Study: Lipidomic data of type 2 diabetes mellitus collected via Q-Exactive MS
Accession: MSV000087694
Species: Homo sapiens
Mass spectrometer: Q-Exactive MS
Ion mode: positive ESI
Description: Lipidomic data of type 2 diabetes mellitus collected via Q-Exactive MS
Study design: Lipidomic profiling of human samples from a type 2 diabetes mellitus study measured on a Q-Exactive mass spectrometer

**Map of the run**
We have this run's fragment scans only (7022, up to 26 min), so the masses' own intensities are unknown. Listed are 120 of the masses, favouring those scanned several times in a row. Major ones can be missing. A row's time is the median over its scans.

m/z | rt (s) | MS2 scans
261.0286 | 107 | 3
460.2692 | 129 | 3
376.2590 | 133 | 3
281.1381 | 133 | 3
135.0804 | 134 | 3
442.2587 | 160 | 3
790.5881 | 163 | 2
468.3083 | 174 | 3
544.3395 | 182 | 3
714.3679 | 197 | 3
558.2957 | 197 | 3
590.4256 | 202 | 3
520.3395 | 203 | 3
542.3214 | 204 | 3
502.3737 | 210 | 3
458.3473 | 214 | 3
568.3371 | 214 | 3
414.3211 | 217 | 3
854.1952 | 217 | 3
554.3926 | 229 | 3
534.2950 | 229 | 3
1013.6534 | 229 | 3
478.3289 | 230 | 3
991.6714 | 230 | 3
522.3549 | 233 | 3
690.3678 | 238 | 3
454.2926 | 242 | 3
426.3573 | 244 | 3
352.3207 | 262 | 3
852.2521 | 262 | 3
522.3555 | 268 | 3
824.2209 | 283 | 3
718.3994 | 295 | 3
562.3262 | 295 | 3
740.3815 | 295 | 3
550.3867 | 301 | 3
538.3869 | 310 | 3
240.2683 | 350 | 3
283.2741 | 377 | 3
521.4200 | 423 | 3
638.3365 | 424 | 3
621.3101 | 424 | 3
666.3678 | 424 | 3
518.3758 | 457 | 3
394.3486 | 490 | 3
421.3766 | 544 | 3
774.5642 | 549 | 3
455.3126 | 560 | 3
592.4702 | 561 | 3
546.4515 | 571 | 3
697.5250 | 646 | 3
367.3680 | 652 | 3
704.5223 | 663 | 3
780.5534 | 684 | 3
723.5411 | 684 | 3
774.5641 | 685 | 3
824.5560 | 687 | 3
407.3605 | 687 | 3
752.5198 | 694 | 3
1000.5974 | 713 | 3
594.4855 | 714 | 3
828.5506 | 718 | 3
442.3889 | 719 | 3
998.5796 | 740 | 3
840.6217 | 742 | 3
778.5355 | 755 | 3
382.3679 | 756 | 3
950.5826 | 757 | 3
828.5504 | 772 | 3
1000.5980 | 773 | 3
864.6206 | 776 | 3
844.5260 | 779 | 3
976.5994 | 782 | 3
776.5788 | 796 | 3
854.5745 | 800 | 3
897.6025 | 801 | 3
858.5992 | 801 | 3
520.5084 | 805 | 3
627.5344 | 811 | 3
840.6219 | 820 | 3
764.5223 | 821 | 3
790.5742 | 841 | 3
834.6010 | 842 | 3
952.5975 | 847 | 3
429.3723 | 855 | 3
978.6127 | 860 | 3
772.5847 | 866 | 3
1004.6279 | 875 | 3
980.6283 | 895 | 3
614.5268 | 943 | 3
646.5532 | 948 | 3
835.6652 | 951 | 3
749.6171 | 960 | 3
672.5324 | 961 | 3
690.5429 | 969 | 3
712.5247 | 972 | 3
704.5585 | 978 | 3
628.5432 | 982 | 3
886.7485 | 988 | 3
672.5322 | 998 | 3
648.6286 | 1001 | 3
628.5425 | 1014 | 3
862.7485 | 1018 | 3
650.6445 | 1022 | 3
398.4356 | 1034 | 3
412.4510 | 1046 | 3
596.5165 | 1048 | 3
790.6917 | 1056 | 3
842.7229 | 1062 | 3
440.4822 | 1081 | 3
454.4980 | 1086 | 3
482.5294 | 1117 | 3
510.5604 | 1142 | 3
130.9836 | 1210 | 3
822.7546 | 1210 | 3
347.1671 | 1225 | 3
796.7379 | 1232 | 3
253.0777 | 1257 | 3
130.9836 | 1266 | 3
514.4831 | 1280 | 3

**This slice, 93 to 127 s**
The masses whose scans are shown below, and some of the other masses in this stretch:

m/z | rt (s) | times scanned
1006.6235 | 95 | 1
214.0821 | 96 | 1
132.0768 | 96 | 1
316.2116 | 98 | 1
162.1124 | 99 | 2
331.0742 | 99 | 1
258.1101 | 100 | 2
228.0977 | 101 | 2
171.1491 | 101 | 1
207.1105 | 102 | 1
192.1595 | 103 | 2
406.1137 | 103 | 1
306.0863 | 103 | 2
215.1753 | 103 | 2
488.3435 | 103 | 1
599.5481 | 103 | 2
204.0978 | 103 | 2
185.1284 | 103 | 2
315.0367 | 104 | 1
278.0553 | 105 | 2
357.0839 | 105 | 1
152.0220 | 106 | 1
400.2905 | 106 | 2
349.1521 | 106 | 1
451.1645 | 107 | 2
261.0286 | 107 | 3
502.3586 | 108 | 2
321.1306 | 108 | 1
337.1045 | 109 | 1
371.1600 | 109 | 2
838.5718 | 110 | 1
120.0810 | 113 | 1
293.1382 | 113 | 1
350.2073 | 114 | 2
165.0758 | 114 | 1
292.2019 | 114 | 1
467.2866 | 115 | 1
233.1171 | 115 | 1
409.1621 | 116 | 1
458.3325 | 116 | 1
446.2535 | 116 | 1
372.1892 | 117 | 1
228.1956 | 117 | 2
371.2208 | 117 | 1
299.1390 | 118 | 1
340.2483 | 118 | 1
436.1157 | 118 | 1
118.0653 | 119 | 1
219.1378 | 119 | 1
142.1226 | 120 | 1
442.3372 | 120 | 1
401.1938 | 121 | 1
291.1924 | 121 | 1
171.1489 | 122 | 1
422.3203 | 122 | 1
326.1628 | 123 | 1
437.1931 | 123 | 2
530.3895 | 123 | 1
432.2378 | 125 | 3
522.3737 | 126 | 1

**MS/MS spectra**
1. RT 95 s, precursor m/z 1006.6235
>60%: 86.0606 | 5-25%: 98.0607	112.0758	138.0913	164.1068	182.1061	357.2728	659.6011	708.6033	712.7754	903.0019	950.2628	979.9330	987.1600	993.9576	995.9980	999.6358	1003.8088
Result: Fragments with one fitting formula: 138.0913 C8H12NO+, 112.0758 C6H10NO+, 98.0607 C5H8NO+, 86.0606 C4H8NO+. No formula scored well. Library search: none.

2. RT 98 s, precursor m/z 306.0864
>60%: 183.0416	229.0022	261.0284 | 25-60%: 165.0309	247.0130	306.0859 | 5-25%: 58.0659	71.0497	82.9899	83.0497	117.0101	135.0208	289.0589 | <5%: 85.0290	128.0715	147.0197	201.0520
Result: Mass differences fit C2H7N to 261.0284, C3H9N to 247.0130. Fragments with one fitting formula: 83.0497 C5H7O+, 71.0497 C4H7O+. No formula scored well. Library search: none.

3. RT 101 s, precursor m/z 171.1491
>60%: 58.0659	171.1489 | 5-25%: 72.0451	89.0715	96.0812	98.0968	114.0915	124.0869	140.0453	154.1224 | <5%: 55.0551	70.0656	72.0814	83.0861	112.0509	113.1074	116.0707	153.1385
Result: C9H19N2O+; most likely C9H18N2O as [M+H]+. No structure assigned.
Structure candidates for C9H18N2O [M+H]+, most likely first:
  11% 6-amino-N-cyclopropylhexanamide, NCCCCCC(=O)NC1CC1
  89% not listed
Fragment ions:
  171.1489 C9H19N2O+ precursor
  154.1224 C9H16NO+ (loss of NH3)
  153.1385 C9H17N2+ (loss of H2O)
  114.0915 C6H12NO+ (loss of C3H7N)
  113.1074 C6H13N2+ (loss of C3H6O)
  98.0968 C6H12N+ (loss of C3H7NO)
  96.0812 C6H10N+ (loss of C3H9NO)
  89.0715 C3H9N2O+ (loss of C6H10)
  83.0861 C6H11+ (loss of C3H8N2O)
  72.0814 C4H10N+ (loss of C5H9NO)
  72.0451 C3H6NO+ (loss of C6H13N)
  70.0656 C4H8N+ (loss of C5H11NO)
  58.0659 C3H8N+ (loss of C6H11NO)
  55.0551 C4H7+ (loss of C5H12N2O)

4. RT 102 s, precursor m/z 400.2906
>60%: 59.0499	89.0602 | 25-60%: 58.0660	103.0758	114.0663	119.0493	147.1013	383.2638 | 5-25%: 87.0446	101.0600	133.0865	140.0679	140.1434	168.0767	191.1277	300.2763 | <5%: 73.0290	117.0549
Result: Best ion formula, uncertain: C18H42NO8+. Likely class: Organooxygen compounds.
Fragment ions:
  191.1277 C9H19O4+
  147.1013 C7H15O3+
  133.0865 C6H13O3+
  119.0493 C8H7O+
  117.0549 C5H9O3+
  103.0758 C5H11O2+
  101.0600 C5H9O2+
  89.0602 C4H9O2+
  87.0446 C4H7O2+
  73.0290 C3H5O2+
  59.0499 C3H7O+

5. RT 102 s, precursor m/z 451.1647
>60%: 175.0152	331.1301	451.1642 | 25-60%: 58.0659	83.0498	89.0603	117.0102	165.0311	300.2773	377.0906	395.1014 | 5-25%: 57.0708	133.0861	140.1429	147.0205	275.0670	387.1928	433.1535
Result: Best ion formula, uncertain: C19H33O8P2+.

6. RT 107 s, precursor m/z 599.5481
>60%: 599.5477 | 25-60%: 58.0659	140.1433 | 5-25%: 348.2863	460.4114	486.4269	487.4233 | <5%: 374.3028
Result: Best ion formula, uncertain: C35H67N8+.
Structure candidates for C35H66N8 [M+H]+, most likely first:
  16% CC(C)(C)CC(C)(C)Nc1nc2nc(n1)N(C1CC(C)(C)NC(C)(C)C1)CCCCCCN2C1CC(C)(C)NC(C)(C)C1
  10% Cc1nc(NC2CCCCC2)nc(N(CCCCCCN(C)C2CC(C)(C)NC(C)(C)C2)C2CC(C)(C)NC(C)(C)C2)n1
  74% not listed
Fragment ions:
  599.5477 C35H67N8+ precursor
  487.4233 C27H51N8+ (loss of C8H16)
  374.3028 C20H36N7+
  140.1433 C9H18N+
  58.0659 C3H8N+

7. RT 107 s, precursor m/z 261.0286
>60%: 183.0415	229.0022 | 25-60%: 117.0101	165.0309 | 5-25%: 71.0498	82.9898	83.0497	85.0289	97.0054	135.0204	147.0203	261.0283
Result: Probably not a sample metabolite as such: calcium adduct ion, CaC8H13O7+.

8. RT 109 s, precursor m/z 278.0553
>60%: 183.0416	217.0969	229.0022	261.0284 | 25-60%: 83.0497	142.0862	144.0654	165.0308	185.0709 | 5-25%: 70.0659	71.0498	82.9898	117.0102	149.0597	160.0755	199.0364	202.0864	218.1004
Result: Probably not a sample metabolite as such: calcium adduct ion, CaC9H15N2O4Na+.

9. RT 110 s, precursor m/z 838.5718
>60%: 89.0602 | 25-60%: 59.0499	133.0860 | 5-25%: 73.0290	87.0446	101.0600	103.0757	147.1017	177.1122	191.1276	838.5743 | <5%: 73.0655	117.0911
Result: Fragments with one fitting formula: 147.1017 C7H15O3+, 133.0860 C6H13O3+, 103.0757 C5H11O2+, 101.0600 C5H9O2+, 89.0602 C4H9O2+, 87.0446 C4H7O2+, 73.0290 C3H5O2+. Commonly read as 133.0860 (polyethylene glycol unit), 89.0602 (polyethylene glycol unit), though other structures fit. No formula scored well. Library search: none.

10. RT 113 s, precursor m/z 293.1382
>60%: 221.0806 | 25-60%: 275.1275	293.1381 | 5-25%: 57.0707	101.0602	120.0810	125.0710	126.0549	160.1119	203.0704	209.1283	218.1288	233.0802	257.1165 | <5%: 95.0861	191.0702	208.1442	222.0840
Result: Mass differences fit H2O to 275.1275. Fragments with one fitting formula: 126.0549 C6H8NO2+, 125.0710 C6H9N2O+, 120.0810 C8H10N+, 101.0602 C5H9O2+. No formula scored well. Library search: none.

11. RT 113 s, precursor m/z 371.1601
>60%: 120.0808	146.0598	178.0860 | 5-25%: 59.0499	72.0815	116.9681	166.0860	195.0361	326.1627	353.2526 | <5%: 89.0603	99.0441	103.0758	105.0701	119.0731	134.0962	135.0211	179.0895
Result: Likely COC(=O)NC(Cc1ccccc1)C(=O)NC(Cc1ccccc1)C(=O)O or a close isomer (C20H22N2O5, [M+H]+). Likely class: Carboxylic acids and derivatives.
Fragment ions:
  326.1627 C19H22N2O3+•
  178.0860 C10H12NO2+ (loss of C10H11NO3)
  166.0860 C9H12NO2+
  146.0598 C9H8NO+
  134.0962 C9H12N+
  120.0808 C8H10N+
  103.0758 C5H11O2+
  72.0815 C4H10N+
  59.0499 C3H7O+

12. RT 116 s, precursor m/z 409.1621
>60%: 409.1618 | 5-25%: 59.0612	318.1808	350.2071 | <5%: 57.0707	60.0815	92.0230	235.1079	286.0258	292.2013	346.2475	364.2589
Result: Composition C22H26NaO6+; not identified further. Another ion of the same compound would help confirm this.

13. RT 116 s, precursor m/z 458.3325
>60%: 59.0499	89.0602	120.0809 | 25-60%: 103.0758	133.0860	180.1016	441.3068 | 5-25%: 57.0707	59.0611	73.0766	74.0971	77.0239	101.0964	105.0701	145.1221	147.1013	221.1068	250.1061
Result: Composition C21H48NO9+; not identified further. Likely class: Organooxygen compounds. This scan alone may not settle the call.
Fragment ions:
  441.3068 C21H45O9+ (loss of NH3)
  180.1016 C10H14NO2+
  147.1013 C7H15O3+
  145.1221 C8H17O2+
  133.0860 C6H13O3+
  105.0701 C8H9+
  103.0758 C5H11O2+
  101.0964 C6H13O+
  89.0602 C4H9O2+
  77.0239 C2H5O3+
  59.0499 C3H7O+
  57.0707 C4H9+

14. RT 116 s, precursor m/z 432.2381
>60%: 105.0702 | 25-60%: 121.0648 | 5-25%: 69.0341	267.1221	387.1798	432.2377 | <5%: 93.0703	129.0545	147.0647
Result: Best ion formula, uncertain: C24H34NO6+.
Fragment ions:
  432.2377 C24H34NO6+ precursor
  147.0647 C6H11O4+
  129.0545 C6H9O3+
  121.0648 C8H9O+
  105.0702 C8H9+
  93.0703 C7H9+
  69.0341 C4H5O+

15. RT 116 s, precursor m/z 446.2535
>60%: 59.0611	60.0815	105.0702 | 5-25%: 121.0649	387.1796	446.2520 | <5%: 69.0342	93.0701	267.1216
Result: Fragments with one fitting formula: 121.0649 C8H9O+, 105.0702 C8H9+. No formula scored well. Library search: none.

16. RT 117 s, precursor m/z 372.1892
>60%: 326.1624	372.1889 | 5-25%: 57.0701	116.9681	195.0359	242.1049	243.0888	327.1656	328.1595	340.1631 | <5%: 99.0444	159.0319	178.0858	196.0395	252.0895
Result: Composition C18H27N3NaO4+; not identified further. Another ion of the same compound would help confirm this.

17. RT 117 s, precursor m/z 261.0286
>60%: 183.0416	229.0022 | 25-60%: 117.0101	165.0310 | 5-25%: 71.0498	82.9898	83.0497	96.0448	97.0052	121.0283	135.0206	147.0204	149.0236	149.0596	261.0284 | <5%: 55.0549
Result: Probably not a sample metabolite as such: calcium adduct ion, CaC8H13O7+.

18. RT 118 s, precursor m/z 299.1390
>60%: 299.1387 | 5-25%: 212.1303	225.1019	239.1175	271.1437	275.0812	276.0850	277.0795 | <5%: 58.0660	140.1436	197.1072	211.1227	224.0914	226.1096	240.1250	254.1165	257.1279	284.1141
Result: Best ion formula, uncertain: C17H19N2O3+.

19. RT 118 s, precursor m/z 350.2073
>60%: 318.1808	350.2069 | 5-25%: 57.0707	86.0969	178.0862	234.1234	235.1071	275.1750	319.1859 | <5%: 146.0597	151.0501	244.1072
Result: C18H28N3O4+; most likely C18H27N3O4 as [M+H]+. No structure assigned.

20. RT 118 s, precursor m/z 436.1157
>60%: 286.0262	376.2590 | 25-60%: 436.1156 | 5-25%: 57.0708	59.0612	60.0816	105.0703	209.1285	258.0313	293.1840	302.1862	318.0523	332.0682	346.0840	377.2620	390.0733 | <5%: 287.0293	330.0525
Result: Best ion formula, uncertain: C21H23ClNO7+. This scan alone may not settle the call.

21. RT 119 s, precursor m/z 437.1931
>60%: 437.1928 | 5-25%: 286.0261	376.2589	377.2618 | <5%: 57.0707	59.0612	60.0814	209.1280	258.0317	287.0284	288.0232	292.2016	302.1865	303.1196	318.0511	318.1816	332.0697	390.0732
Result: Best ion formula, uncertain: C24H30NaO6+. Another ion of the same compound would help confirm this.

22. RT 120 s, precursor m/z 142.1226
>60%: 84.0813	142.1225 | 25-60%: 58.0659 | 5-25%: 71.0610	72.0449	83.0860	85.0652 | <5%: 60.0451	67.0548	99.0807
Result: C8H16NO+; most likely C8H15NO as [M+H]+. No structure assigned.
Fragment ions:
  142.1225 C8H16NO+ precursor
  85.0652 C5H9O+ (loss of C3H7N)
  84.0813 C5H10N+ (loss of C3H6O)
  83.0860 C6H11+ (loss of C2H5NO)
  72.0449 C3H6NO+ (loss of C5H10)
  58.0659 C3H8N+ (loss of C5H8O)

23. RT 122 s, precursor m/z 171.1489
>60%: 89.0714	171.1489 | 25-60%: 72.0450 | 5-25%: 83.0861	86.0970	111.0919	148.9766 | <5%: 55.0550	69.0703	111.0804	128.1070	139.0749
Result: C9H19N2O+; most likely C9H18N2O as [M+H]+. No structure assigned.
Structure candidates for C9H18N2O [M+H]+, most likely first:
  28% 3-Cyclohexyl-1,1-dimethylurea, CN(C)C(=O)NC1CCCCC1
  72% not listed
Fragment ions:
  171.1489 C9H19N2O+ precursor
  111.0919 C6H11N2+ (loss of C3H8O)
  111.0804 C7H11O+ (loss of C2H8N2)
  89.0714 C3H9N2O+ (loss of C6H10)
  86.0970 C5H12N+ (loss of C4H7NO)
  83.0861 C6H11+ (loss of C3H8N2O)
  72.0450 C3H6NO+ (loss of C6H13N)

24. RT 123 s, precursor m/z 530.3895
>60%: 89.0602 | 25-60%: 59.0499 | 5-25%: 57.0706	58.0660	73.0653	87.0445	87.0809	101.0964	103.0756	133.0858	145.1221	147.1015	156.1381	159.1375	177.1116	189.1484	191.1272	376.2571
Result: C25H56NO10+; most likely C25H52O10 as [M+NH4]+. No structure assigned. Likely class: Organooxygen compounds.
Fragment ions:
  189.1484 C10H21O3+
  159.1375 C9H19O2+
  156.1381 C9H18NO+
  147.1015 C7H15O3+
  145.1221 C8H17O2+
  133.0858 C6H13O3+
  103.0756 C5H11O2+
  101.0964 C6H13O+
  89.0602 C4H9O2+
  87.0809 C5H11O+
  87.0445 C4H7O2+
  73.0653 C4H9O+
  59.0499 C3H7O+
  57.0706 C4H9+

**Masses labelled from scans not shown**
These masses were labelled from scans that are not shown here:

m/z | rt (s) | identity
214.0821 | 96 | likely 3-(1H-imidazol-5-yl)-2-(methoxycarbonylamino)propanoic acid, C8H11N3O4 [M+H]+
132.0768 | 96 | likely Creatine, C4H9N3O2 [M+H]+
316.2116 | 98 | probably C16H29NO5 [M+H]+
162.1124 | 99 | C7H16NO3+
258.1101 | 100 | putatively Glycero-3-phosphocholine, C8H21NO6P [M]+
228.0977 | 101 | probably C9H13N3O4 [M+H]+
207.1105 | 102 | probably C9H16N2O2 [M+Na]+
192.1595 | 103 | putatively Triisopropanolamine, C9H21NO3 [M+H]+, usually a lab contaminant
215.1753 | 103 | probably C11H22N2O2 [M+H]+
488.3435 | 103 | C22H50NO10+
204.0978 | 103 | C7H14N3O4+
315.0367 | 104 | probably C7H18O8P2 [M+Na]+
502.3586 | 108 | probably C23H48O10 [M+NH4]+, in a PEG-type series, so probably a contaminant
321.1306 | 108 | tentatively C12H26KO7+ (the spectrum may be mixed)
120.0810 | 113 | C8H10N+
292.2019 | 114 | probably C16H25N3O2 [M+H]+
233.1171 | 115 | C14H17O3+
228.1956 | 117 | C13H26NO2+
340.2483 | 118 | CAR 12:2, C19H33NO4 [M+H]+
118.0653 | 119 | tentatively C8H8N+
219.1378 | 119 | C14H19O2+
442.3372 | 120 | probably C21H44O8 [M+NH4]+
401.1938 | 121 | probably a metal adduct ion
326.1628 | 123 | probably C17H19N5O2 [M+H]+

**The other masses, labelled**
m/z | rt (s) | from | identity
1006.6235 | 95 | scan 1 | unknown
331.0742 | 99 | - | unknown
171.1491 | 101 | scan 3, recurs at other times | probably C9H18N2O [M+H]+ (perhaps background, or a peak's tail)
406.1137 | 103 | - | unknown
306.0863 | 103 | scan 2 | unknown
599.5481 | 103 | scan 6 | tentatively C35H67N8+
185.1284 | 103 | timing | probably [M+H]+ of the molecule that gives 207.1105 (C9H16N2O2)
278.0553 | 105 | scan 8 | probably a calcium adduct ion
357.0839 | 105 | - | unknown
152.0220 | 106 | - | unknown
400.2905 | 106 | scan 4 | tentatively C18H42NO8+
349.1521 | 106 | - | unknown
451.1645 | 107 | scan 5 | tentatively C19H33O8P2+
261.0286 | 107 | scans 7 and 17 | probably a calcium adduct ion
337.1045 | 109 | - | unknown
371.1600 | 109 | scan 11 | likely COC(=O)NC(Cc1ccccc1)C(=O)NC(Cc1ccccc1)C(=O)O or an isomer, C20H22N2O5 [M+H]+
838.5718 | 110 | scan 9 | unknown
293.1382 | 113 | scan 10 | unknown
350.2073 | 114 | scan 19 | probably C18H27N3O4 [M+H]+
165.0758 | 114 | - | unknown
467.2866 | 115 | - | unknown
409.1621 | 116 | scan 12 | probably C22H26NaO6+
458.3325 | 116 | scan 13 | probably C21H48NO9+, in a PEG-type series, so probably a contaminant
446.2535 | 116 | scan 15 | unknown
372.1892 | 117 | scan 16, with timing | probably [M+Na]+ of the molecule that gives 350.2073 (C18H27N3O4)
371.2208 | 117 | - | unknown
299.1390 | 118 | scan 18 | tentatively C17H19N2O3+
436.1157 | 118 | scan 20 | tentatively C21H23ClNO7+
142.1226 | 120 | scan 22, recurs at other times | probably C8H15NO [M+H]+ (perhaps background, or a peak's tail)
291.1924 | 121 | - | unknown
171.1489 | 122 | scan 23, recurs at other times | probably C9H18N2O [M+H]+ (perhaps background, or a peak's tail)
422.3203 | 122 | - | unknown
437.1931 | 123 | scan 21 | tentatively C24H30NaO6+
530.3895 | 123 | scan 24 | probably C25H52O10 [M+NH4]+
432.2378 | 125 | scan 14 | tentatively C24H34NO6+
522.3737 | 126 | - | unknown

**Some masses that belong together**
- At 102 s, 2 masses probably come from one molecule, C9H16N2O2: 207.1105 [M+Na]+ and 185.1284 [M+H]+.
- At 114 s, 2 masses probably come from one molecule, C18H27N3O4: 350.2073 [M+H]+ and 372.1892 [M+Na]+.